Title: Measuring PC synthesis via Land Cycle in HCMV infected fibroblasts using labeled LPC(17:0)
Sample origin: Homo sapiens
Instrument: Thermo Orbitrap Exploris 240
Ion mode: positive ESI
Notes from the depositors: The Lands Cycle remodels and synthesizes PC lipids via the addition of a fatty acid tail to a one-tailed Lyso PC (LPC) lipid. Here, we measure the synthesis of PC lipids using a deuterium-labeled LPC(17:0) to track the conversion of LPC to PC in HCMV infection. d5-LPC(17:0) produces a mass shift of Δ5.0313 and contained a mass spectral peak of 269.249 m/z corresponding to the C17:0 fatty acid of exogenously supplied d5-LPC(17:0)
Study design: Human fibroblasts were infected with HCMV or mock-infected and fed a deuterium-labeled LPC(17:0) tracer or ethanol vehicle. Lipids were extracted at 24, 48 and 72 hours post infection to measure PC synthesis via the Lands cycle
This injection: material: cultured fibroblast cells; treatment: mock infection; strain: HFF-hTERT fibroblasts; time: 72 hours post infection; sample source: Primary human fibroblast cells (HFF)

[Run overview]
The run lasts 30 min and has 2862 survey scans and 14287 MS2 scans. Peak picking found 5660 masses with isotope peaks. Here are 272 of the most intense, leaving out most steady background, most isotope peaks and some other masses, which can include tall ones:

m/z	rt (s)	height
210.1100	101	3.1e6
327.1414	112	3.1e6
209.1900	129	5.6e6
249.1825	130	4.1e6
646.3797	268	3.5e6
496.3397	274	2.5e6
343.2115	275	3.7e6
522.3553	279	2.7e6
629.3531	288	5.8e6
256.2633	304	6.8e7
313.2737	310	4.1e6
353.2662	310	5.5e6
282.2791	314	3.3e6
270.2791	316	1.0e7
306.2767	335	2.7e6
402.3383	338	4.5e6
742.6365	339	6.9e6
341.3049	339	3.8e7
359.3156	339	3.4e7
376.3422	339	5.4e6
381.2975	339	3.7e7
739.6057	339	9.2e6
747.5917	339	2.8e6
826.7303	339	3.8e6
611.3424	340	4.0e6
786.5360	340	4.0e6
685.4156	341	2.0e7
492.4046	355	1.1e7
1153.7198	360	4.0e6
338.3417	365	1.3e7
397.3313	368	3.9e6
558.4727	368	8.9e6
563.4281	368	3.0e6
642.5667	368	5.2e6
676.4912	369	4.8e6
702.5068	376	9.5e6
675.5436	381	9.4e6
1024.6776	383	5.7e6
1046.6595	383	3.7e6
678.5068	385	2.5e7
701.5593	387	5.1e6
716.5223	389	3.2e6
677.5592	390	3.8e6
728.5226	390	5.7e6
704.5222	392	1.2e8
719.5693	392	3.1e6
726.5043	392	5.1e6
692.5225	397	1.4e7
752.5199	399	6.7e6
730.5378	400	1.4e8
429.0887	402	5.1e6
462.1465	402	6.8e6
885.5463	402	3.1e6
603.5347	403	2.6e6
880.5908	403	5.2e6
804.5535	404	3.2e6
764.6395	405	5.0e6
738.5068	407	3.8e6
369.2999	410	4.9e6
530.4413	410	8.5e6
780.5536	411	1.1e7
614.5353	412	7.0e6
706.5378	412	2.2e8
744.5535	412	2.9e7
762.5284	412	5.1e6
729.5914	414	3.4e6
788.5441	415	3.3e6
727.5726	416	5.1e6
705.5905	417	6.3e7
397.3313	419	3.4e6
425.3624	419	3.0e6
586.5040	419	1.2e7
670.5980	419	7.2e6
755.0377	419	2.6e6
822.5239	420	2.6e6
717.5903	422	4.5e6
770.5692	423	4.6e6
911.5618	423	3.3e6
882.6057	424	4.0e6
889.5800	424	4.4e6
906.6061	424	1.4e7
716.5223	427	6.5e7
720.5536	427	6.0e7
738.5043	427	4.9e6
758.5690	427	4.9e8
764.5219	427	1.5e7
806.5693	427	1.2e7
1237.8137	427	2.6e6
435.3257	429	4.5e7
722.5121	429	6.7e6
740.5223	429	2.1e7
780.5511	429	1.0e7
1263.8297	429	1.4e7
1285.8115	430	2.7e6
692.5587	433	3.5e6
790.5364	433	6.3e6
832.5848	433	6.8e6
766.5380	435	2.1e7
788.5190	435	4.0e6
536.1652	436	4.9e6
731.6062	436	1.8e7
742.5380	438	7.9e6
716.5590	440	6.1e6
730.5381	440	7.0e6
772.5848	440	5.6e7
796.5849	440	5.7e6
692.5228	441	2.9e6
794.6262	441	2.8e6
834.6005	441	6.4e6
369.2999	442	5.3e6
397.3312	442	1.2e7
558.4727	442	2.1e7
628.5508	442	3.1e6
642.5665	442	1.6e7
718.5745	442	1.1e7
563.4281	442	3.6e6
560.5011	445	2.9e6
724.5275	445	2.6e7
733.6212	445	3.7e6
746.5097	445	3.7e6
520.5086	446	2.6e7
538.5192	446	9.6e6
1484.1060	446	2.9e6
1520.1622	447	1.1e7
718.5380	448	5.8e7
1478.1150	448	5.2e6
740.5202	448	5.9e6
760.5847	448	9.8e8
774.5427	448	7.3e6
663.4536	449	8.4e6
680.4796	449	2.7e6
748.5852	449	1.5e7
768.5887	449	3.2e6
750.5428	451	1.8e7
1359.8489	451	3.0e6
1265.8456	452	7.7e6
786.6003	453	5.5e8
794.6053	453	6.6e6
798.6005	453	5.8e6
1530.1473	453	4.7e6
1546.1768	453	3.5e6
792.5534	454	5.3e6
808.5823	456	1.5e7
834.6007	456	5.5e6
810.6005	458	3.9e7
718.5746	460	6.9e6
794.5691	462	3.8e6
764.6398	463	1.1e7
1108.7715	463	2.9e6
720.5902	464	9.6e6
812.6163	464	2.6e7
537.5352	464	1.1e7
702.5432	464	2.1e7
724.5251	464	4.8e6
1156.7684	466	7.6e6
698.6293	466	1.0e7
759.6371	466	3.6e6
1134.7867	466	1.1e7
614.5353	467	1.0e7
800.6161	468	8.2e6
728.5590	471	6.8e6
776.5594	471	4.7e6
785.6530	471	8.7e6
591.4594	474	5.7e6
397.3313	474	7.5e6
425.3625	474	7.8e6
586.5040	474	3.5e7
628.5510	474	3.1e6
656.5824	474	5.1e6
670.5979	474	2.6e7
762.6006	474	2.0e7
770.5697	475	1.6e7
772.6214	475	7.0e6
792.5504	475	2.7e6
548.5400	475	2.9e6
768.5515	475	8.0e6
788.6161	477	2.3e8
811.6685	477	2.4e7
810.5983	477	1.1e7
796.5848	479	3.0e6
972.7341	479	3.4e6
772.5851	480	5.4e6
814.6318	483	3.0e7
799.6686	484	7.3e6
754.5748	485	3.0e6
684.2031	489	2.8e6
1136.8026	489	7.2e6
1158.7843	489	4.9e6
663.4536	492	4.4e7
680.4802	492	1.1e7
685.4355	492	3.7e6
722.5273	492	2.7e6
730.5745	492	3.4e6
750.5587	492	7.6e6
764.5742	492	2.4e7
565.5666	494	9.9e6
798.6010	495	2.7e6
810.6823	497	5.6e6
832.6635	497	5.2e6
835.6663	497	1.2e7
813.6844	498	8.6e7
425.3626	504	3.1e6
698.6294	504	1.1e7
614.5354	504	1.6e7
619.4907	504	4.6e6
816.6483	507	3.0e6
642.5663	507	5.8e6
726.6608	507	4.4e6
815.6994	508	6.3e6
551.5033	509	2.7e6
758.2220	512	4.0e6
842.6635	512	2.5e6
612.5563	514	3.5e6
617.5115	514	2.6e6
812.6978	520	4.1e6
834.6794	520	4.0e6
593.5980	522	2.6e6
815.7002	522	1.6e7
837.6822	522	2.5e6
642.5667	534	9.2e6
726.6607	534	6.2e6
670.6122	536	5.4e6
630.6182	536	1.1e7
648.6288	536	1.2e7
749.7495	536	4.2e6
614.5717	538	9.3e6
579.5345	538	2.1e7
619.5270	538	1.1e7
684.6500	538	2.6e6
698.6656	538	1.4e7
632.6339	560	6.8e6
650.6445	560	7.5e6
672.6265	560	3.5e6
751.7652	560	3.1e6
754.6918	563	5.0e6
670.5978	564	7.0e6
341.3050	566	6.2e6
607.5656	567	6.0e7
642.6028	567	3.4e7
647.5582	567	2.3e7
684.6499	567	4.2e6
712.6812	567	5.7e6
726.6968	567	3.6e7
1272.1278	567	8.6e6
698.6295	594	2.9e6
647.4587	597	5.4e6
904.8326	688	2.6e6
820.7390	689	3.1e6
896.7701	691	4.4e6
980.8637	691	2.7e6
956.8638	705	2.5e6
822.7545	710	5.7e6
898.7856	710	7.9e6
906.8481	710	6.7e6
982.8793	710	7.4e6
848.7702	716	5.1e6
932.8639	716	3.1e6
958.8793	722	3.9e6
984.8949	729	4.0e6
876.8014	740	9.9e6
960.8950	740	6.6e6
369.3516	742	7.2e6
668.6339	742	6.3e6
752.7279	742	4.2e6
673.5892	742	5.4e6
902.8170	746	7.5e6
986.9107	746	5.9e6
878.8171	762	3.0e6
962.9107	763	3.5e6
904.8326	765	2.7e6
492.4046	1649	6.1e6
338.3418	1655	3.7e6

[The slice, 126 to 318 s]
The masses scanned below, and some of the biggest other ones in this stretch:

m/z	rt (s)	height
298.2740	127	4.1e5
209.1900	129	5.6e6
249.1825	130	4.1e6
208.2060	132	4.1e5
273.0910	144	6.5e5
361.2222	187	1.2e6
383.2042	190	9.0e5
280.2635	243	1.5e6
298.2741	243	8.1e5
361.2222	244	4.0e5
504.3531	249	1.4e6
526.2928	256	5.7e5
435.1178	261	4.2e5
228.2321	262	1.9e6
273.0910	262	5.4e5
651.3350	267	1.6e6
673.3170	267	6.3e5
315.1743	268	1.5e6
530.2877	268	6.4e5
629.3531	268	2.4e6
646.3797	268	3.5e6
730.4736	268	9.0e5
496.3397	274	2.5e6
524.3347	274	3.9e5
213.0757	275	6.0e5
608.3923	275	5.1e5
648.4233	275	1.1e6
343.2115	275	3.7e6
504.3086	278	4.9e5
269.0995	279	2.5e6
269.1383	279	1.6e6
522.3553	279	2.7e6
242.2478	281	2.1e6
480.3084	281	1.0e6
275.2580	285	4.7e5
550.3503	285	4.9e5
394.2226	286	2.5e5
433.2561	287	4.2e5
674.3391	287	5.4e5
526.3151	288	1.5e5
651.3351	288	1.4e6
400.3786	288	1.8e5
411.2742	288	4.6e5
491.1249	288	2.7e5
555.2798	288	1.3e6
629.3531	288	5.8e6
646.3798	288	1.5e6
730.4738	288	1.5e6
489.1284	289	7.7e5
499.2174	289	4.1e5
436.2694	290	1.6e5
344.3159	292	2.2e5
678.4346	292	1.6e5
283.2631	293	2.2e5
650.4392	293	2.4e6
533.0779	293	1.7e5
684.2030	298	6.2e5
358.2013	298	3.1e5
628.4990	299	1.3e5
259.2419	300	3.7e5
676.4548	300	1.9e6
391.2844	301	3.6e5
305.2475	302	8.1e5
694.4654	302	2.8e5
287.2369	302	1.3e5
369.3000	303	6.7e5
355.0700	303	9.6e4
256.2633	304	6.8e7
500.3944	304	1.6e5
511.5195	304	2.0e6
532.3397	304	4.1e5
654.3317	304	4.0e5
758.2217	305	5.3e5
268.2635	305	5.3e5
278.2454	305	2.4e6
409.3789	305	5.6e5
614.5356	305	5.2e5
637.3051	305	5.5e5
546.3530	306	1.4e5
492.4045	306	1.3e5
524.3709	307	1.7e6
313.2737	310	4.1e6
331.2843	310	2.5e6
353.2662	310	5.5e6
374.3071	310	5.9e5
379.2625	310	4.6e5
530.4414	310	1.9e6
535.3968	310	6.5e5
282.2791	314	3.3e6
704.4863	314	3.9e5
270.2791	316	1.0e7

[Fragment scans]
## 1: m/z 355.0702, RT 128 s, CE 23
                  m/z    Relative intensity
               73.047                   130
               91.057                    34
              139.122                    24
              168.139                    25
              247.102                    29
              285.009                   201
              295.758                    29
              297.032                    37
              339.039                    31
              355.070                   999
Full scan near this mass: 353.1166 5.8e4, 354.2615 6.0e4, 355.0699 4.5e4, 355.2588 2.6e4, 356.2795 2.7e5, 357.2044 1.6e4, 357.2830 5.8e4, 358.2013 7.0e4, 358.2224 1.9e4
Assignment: Reads as siloxane background ion. Confidence 0.95.

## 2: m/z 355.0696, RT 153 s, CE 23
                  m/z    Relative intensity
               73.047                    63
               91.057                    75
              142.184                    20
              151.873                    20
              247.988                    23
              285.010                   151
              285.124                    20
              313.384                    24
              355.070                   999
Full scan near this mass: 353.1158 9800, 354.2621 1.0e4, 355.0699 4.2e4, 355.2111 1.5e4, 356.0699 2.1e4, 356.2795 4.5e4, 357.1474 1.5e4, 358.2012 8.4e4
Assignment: Reads as siloxane background ion. Confidence 0.95.

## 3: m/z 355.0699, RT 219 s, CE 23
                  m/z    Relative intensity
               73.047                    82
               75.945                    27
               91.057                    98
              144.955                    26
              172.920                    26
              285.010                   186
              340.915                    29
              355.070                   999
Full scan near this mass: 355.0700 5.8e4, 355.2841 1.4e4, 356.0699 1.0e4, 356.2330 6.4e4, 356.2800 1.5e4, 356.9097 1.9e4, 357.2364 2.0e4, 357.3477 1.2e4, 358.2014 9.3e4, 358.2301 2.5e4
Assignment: Reads as siloxane background ion. Confidence 0.95.

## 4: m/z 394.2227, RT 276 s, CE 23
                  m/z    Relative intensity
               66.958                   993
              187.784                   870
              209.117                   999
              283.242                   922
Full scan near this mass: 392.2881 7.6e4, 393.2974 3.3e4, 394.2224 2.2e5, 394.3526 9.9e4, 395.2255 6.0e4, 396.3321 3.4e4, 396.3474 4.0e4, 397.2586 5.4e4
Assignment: Ion formula probably C21H32NO6+. This scan alone may not settle the call.

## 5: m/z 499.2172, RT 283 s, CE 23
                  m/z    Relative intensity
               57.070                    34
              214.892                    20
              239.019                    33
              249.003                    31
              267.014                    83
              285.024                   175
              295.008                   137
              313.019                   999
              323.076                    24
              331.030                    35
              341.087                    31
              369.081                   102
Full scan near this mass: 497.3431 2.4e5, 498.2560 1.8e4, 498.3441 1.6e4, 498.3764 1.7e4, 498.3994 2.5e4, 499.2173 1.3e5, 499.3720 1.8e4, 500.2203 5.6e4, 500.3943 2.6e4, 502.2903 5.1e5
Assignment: Level 4: C24H35O11+.
Fragment ions: 369.081 C16H17O10+ | 313.019 C12H9O10+ | 285.024 C11H9O9+ | 267.014 C11H7O8+

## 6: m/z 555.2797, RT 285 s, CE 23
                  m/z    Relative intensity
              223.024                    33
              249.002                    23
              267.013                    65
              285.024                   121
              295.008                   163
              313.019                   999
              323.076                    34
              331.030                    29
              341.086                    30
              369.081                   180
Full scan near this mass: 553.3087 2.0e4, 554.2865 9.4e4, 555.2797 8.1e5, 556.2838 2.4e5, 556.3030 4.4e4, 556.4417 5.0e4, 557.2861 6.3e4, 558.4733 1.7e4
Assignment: Ion formula probably C28H43O11+. Confidence 0.50.
Fragment ions: 369.081 C16H17O10+ | 313.019 C12H9O10+ | 295.008 C12H7O9+ | 285.024 C11H9O9+ | 267.013 C11H7O8+

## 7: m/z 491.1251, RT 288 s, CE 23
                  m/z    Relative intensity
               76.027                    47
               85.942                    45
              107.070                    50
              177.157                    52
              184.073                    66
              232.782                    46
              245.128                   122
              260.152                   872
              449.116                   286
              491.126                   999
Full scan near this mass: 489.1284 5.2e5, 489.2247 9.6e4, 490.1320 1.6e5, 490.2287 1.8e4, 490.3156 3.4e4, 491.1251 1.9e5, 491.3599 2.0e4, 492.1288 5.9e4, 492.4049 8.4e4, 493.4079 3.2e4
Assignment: [M+H]+ of C21H21ClN6O6; best candidate, uncertain: C=CCN(CC=C)c1cc(NC(C)=O)c(N=Nc2c(Cl)cc([N+](=O)[O-])cc2[N+](=O)[O-])cc1OC. What was isolated is the M+2 isotope of that ion. Confidence 0.51.

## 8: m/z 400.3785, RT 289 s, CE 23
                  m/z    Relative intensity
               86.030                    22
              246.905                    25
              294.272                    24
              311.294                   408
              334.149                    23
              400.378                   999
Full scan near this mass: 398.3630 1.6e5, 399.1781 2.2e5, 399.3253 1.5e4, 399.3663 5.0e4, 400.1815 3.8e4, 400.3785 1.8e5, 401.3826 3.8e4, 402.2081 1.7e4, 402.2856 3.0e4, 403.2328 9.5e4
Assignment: Ion formula C24H50NO3+; adduct and structure open. Confidence 0.93.
Fragment ions: 400.378 C24H50NO3+ precursor | 311.294 C20H39O2+ (loss of C4H11NO)
Ranked candidates for C24H50NO3 [M]+: 2-hydroxyethyl-dimethyl-(2-octadecanoyloxyethyl)azanium, CCCCCCCCCCCCCCCCCC(=O)OCC[N+](C)(C)CCO (0.14) | something else (0.86)

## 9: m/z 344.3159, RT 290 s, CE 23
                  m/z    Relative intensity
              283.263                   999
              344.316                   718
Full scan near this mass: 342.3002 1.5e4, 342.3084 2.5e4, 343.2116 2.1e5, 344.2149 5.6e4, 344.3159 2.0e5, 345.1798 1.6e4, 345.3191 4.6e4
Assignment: Ion formula C20H42NO3+; adduct and structure open. Confidence 0.94.
Fragment ions: 344.316 C20H42NO3+ precursor | 283.263 C18H35O2+ (loss of C2H7NO)

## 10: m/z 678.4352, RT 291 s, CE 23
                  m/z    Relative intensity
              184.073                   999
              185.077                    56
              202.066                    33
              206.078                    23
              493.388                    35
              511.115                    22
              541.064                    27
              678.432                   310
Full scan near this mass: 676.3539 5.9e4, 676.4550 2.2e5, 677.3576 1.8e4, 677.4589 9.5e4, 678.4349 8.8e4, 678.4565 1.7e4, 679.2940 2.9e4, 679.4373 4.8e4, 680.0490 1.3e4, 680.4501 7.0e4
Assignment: Ion formula probably C34H65NO10P+. Confidence 0.54.
Fragment ions: 678.432 C34H65NO10P+ precursor | 184.073 C5H15NO4P+

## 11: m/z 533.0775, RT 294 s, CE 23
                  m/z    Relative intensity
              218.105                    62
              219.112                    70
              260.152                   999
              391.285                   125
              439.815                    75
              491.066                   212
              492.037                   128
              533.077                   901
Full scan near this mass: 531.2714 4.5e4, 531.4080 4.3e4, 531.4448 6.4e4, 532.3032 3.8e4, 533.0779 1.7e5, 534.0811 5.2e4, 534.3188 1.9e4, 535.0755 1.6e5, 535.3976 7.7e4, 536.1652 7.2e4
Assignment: Likely C=CCN(CC=C)c1cc(NC(C)=O)c(N=Nc2c(Br)cc([N+](=O)[O-])cc2[N+](=O)[O-])cc1OC (C21H21BrN6O6, [M+H]+). Confidence 0.70.
Fragment ions: 533.077 C21H22BrN6O6+ precursor | 491.066 C19H20BrN6O5+ (loss of C2H2O) | 260.152 C15H20N2O2+• | 219.112 C12H15N2O2+
Ranked candidates for C21H21BrN6O6 [M+H]+: C=CCN(CC=C)c1cc(NC(C)=O)c(N=Nc2c(Br)cc([N+](=O)[O-])cc2[N+](=O)[O-])cc1OC (0.70) | something else (0.30)

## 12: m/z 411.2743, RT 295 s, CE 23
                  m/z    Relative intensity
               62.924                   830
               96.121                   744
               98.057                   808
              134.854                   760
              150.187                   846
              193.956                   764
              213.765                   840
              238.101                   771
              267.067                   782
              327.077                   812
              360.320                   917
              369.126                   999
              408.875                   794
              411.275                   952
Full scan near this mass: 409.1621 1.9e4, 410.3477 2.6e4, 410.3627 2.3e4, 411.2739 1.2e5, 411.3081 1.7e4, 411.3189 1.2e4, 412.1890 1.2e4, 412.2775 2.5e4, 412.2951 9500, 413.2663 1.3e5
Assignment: Ion formula probably C23H39O6+. Another ion of the same compound would help confirm this. Some main peaks are unassigned, so the spectrum may be mixed.

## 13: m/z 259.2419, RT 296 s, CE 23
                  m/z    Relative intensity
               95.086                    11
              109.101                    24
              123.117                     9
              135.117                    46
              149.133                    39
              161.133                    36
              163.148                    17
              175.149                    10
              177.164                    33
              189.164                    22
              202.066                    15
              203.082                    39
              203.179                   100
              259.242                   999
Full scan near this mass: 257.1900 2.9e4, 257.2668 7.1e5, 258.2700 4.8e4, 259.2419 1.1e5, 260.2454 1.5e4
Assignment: Ion formula C19H31+; adduct and structure open. Confidence 1.00.
Fragment ions: 259.242 C19H31+ precursor | 203.179 C15H23+ (loss of C4H8) | 189.164 C14H21+ (loss of C5H10) | 177.164 C13H21+ (loss of C6H10) | 175.149 C13H19+ (loss of C6H12) | 163.148 C12H19+ (loss of C7H12) | 161.133 C12H17+ (loss of C7H14) | 149.133 C11H17+ | 135.117 C10H15+ | 123.117 C9H15+ | 109.101 C8H13+ | 95.086 C7H11+

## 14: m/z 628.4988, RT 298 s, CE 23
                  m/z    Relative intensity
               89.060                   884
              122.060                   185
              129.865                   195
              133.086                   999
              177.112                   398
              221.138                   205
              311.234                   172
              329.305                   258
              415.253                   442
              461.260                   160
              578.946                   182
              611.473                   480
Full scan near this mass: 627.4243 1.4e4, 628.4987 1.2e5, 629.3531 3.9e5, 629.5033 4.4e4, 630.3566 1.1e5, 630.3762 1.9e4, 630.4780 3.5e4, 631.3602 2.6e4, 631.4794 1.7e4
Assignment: Ion C32H70NO10+, likely [M+NH4]+ of C32H66O10; structure open. Confidence 0.92. Likely class: Organooxygen compounds.
Fragment ions: 611.473 C32H67O10+ (loss of NH3) | 415.253 C18H39O10+ | 329.305 C20H41O3+ | 221.138 C10H21O5+ | 177.112 C8H17O4+ | 133.086 C6H13O3+ | 89.060 C4H9O2+
Ranked candidates for C32H66O10 [M+NH4]+: CCCCCCCCCCCCCCOCCOCCOCCOCCOCCOCCOCCOCCOCCO (0.47) | something else (0.53)

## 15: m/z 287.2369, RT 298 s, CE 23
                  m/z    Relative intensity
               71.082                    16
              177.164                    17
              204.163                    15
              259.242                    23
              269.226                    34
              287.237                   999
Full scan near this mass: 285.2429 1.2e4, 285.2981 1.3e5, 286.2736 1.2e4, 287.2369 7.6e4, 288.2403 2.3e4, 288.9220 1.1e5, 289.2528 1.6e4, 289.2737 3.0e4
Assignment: Ion formula C20H31O+; adduct and structure open. Confidence 1.00.
Fragment ions: 287.237 C20H31O+ precursor | 269.226 C20H29+ (loss of H2O) | 259.242 C19H31+ (loss of CO) | 177.164 C13H21+

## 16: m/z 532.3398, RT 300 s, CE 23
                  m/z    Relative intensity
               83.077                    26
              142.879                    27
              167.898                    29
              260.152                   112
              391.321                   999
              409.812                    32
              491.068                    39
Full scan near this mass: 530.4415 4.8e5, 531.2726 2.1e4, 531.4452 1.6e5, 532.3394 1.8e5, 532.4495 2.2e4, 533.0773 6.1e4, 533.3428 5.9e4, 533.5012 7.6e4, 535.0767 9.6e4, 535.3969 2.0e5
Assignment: [M+H]+ of LPE 22:3, C27H50NO7P (rule-based lipid annotation).
Fragment ions: 391.321 C25H43O3+

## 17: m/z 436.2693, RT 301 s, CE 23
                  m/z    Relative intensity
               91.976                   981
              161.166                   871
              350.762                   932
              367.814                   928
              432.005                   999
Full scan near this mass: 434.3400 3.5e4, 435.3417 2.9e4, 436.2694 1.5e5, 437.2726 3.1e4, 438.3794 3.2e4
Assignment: Ion formula probably C24H38NO6+. This scan alone may not settle the call. Some main peaks are unassigned, so the spectrum may be mixed.

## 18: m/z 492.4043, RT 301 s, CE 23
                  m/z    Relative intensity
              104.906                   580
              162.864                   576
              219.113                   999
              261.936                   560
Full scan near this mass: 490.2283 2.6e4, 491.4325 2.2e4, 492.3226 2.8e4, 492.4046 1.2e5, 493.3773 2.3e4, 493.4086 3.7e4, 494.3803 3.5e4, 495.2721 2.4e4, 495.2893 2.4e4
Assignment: Ion formula probably C30H54NO4+. This scan alone may not settle the call. Some main peaks are unassigned, so the spectrum may be mixed.

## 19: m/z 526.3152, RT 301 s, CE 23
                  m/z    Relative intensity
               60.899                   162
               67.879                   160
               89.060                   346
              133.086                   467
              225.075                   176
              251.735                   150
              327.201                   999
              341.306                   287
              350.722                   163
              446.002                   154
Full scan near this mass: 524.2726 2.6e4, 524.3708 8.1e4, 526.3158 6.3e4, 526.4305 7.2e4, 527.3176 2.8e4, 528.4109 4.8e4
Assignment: Ion formula C24H49NO9P+; adduct and structure open. This scan alone may not settle the call. The spectrum may be mixed.

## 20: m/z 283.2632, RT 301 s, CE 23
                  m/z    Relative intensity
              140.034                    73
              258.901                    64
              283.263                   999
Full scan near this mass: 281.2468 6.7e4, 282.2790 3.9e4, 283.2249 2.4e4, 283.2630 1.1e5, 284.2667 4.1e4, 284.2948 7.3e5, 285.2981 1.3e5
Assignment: Comes out with scan 9, which has this ion among its fragments, so it may be a piece formed before the scan. From this scan alone: Ion formula C18H35O2+; adduct and structure open. Possibly formed in the source.

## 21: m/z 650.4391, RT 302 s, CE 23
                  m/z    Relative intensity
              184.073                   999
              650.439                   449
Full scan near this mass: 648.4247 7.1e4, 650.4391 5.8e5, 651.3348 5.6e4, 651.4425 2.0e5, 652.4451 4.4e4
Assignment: Ion formula C33H65NO9P+; adduct and structure open. Confidence 0.98. Likely class: Glycerophospholipids. This scan alone may not settle the call.
Fragment ions: 650.439 C33H65NO9P+ precursor | 184.073 C5H15NO4P+

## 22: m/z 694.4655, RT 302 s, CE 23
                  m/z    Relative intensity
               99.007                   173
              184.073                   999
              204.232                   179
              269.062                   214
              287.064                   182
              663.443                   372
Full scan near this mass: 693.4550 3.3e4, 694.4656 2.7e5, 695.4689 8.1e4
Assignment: Tentatively the lipid PS 29:0 (C35H68NO10P, [M+H]+). Confidence 0.63.
Fragment ions: 184.073 C5H15NO4P+ | 99.007 C4H3O3+

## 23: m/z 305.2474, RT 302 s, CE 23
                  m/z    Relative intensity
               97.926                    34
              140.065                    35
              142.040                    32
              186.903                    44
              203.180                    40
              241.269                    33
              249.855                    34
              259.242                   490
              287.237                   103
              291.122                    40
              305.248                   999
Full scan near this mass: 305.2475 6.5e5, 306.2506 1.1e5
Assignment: Ion formula C20H33O2+; adduct and structure open. Confidence 0.98.
Fragment ions: 305.248 C20H33O2+ precursor | 287.237 C20H31O+ (loss of H2O) | 259.242 C19H31+ (loss of CH2O2) | 203.180 C15H23+
Ranked candidates for C20H32O2 [M+H]+: 8-Abietenic acid, CC(C)C1CCC2=C(CCC3C(C)(C(=O)O)CCCC23C)C1 (0.20) | 8(14)-Abietenic acid, CC(C)C1C=C2CCC3C(C)(C(=O)O)CCCC3(C)C2CC1 (0.12) | CCC1(C)C=C2CCC3C(C)(C(=O)O)CCCC3(C)C2CC1 (0.04) | something else (0.64)

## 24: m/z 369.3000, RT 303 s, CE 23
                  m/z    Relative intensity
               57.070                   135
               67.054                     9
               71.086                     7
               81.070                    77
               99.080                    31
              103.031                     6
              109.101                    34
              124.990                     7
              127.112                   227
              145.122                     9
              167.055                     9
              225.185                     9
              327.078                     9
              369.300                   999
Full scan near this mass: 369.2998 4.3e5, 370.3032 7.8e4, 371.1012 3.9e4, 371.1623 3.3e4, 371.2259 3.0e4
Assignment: Ion formula probably C22H41O4+.
Fragment ions: 369.300 C22H41O4+ precursor | 127.112 C8H15O+ | 109.101 C8H13+ | 99.080 C6H11O+ | 81.070 C6H9+ | 57.070 C4H9+

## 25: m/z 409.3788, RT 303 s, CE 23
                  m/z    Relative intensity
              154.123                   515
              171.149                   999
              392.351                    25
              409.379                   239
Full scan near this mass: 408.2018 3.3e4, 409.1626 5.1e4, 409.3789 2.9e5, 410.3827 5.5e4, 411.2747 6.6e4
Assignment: Ion formula probably C25H49N2O2+. Confidence 0.83.
Fragment ions: 409.379 C25H49N2O2+ precursor | 171.149 C9H19N2O+ | 154.123 C9H16NO+

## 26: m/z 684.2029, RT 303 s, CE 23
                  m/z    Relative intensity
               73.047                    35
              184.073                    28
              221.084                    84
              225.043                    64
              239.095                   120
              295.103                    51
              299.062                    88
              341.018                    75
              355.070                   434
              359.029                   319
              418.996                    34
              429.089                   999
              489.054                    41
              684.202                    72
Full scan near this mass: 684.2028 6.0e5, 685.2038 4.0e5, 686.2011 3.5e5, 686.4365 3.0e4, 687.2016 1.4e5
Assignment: Reads as siloxane background ion. Confidence 0.95.

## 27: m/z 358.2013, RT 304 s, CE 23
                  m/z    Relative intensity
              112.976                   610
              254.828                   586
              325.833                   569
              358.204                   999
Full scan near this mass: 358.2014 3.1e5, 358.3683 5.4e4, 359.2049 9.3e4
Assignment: Ion formula C21H28NO4+; adduct and structure open. This scan alone may not settle the call.

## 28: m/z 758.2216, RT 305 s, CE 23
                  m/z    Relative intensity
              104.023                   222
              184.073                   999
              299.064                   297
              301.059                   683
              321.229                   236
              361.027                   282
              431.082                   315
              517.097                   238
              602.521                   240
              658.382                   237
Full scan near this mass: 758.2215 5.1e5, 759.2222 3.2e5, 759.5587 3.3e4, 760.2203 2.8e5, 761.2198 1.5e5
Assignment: Reads as siloxane background ion. This scan alone may not settle the call. Confidence 0.93.

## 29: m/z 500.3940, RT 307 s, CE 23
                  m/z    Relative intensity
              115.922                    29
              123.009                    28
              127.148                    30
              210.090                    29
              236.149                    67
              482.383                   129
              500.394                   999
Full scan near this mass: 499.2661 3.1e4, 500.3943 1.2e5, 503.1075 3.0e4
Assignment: Ion formula probably C28H54NO6+. Confidence 0.70.
Fragment ions: 500.394 C28H54NO6+ precursor | 482.383 C28H52NO5+ (loss of H2O) | 236.149 C10H22NO5+ | 127.148 C9H19+

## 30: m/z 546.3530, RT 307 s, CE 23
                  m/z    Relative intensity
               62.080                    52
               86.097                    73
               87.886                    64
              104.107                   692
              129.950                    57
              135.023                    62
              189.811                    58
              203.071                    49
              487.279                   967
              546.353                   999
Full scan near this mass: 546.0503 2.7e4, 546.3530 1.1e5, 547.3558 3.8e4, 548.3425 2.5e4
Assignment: Ion formula C26H54NNaO7P+; adduct and structure open. Confidence 1.00.
Fragment ions: 546.353 C26H54NNaO7P+ precursor | 487.279 C23H45NaO7P+ (loss of C3H9N) | 203.071 C12H11O3+ | 104.107 C5H14NO+ | 86.097 C5H12N+

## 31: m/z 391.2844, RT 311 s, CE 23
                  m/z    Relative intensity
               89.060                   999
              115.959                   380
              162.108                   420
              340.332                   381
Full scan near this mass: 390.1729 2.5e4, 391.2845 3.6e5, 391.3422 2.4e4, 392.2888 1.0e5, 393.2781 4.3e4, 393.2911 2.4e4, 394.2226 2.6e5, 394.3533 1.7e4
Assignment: Ion formula probably C24H39O4+.

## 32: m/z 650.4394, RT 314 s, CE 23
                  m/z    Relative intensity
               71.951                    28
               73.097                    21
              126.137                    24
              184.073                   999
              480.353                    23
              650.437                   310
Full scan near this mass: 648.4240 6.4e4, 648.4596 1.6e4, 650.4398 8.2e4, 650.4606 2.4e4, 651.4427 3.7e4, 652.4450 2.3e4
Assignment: Tentatively the lipid PC 25:1;O (C33H64NO9P, [M+H]+). Confidence 0.51.
Fragment ions: 650.437 C33H65NO9P+ precursor | 184.073 C5H15NO4P+

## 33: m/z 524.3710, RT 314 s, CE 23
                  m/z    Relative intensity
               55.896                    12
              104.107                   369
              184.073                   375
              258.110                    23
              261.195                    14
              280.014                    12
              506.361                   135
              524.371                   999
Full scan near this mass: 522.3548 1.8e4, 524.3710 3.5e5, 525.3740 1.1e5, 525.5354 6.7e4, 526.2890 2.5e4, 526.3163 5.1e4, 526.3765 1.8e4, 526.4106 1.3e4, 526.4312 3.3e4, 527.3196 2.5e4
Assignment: LPC 18:0, C26H54NO7P, [M+H]+; lysophosphatidylcholine by its class-specific fragments. The spectrum gives chain length, not branching or attachment site.
Fragment ions: 524.371 C26H55NO7P+ precursor | 506.361 C26H53NO6P+ (loss of H2O) | 258.110 C8H21NO6P+ | 184.073 C5H15NO4P+ | 104.107 C5H14NO+

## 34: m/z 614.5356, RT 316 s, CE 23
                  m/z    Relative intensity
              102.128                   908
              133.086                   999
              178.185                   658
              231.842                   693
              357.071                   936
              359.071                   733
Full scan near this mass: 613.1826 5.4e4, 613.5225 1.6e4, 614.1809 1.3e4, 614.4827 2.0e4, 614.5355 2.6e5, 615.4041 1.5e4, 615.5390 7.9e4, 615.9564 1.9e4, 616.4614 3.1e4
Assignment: Ion formula C36H72NO6+; adduct and structure open. This scan alone may not settle the call. Some main peaks are unassigned, so the spectrum may be mixed.

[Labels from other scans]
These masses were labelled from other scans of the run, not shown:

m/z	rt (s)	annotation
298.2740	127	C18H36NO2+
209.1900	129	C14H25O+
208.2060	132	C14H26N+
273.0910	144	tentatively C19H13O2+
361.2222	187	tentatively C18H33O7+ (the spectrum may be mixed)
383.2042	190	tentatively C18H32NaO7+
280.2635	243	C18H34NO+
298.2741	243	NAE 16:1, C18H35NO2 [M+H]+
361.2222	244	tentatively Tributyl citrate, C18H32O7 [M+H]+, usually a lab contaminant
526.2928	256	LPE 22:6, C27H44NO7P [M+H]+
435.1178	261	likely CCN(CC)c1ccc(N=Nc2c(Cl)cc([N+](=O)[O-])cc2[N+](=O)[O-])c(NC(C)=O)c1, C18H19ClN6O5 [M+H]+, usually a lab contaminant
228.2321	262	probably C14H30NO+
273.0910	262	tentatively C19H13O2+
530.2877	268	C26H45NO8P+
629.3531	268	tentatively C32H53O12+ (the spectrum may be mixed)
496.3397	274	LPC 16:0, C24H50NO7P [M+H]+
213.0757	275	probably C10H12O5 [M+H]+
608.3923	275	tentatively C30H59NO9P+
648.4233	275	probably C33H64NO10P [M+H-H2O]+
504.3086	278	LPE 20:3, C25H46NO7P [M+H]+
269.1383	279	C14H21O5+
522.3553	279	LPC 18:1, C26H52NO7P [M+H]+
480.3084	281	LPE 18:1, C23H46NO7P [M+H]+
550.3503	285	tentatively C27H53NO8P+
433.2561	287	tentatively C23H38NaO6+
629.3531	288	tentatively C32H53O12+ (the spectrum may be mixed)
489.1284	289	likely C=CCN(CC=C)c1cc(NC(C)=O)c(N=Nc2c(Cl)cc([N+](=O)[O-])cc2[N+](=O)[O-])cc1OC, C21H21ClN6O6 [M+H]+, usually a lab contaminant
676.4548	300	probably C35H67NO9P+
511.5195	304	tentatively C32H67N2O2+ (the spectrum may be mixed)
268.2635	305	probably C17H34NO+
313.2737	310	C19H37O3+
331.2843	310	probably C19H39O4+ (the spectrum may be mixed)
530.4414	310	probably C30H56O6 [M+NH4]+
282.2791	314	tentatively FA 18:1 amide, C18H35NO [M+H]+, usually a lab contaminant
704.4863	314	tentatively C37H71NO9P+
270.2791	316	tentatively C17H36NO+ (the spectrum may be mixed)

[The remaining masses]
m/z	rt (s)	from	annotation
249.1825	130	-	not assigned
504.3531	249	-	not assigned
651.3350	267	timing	probably [M+Na]+ of the molecule that gives 629.3531 (tentatively C32H52O12)
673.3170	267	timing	probably [M+2Na-H]+ of the molecule that gives 629.3531 (tentatively C32H52O12)
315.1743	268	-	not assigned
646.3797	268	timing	probably [M+NH4]+ of the molecule that gives 629.3531 (tentatively C32H52O12)
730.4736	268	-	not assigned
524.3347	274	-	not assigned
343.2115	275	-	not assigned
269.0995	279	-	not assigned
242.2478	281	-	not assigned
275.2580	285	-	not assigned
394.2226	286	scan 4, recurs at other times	tentatively C21H32NO6+ (perhaps background, or a peak's tail)
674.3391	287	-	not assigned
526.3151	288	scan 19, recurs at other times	probably C24H49NO9P+ (the spectrum may be mixed) (perhaps background, or a peak's tail)
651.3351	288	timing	probably [M+Na]+ of the molecule that gives 629.3531 (tentatively C32H52O12)
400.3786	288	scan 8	C24H50NO3+
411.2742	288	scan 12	tentatively C23H39O6+ (the spectrum may be mixed)
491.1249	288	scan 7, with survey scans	probably an isotope peak of 489.1284
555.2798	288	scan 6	tentatively C28H43O11+
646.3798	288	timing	probably [M+NH4]+ of the molecule that gives 629.3531 (tentatively C32H52O12)
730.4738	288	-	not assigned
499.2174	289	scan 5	C24H35O11+
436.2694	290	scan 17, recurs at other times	tentatively C24H38NO6+ (the spectrum may be mixed) (perhaps background, or a peak's tail)
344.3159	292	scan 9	C20H42NO3+
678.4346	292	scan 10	tentatively C34H65NO10P+
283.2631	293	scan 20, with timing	C18H35O2+, probably an in-source fragment of the molecule that gives 344.3159 (C20H42NO3+)
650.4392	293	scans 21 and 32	tentatively PC 25:1;O, C33H64NO9P [M+H]+
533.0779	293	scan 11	likely C=CCN(CC=C)c1cc(NC(C)=O)c(N=Nc2c(Br)cc([N+](=O)[O-])cc2[N+](=O)[O-])cc1OC, C21H21BrN6O6 [M+H]+
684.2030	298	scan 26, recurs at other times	probably a siloxane background ion (perhaps background, or a peak's tail)
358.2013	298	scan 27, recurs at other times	probably C21H28NO4+ (perhaps background, or a peak's tail)
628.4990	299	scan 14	probably C32H66O10 [M+NH4]+
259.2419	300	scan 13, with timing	C19H31+, probably an in-source fragment of the molecule that gives 305.2475 (C20H33O2+)
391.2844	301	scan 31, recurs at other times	tentatively C24H39O4+ (perhaps background, or a peak's tail)
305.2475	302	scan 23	C20H33O2+
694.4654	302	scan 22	tentatively PS 29:0, C35H68NO10P [M+H]+
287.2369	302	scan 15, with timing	C20H31O+, probably an in-source fragment of the molecule that gives 305.2475 (C20H33O2+)
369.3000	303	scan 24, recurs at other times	tentatively C22H41O4+ (perhaps background, or a peak's tail)
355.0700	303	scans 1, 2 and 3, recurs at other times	probably a siloxane background ion (perhaps background, or a peak's tail)
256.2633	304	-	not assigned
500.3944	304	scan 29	tentatively C28H54NO6+
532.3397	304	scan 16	LPE 22:3, C27H50NO7P [M+H]+
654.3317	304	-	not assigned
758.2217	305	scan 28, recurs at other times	probably a siloxane background ion (perhaps background, or a peak's tail)
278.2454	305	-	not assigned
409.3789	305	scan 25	tentatively C25H49N2O2+
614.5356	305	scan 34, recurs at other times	probably C36H72NO6+ (the spectrum may be mixed) (perhaps background, or a peak's tail)
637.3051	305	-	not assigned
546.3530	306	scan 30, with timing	probably [M+Na]+ of the molecule that gives 524.3709 (LPC 18:0)
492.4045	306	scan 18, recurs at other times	tentatively C30H54NO4+ (the spectrum may be mixed) (perhaps background, or a peak's tail)
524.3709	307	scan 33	LPC 18:0, C26H54NO7P [M+H]+
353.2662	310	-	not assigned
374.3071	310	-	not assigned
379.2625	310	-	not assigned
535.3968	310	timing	probably [M+Na]+ of the molecule that gives 530.4414 (C30H56O6)

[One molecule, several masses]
- At 268 s, 4 masses probably come from one molecule, C32H52O12: 629.3531 [M+H]+, 651.3350 [M+Na]+, 646.3797 [M+NH4]+ and 673.3170 [M+2Na-H]+.
- At 288 s, 3 masses probably come from one molecule, C32H52O12: 629.3531 [M+H]+, 651.3351 [M+Na]+ and 646.3798 [M+NH4]+.
- At 307 s, 2 masses probably come from one molecule, LPC 18:0 (C26H54NO7P): 524.3709 [M+H]+ and 546.3530 [M+Na]+.
- At 310 s, 2 masses probably come from one molecule, C30H56O6: 530.4414 [M+NH4]+ and 535.3968 [M+Na]+.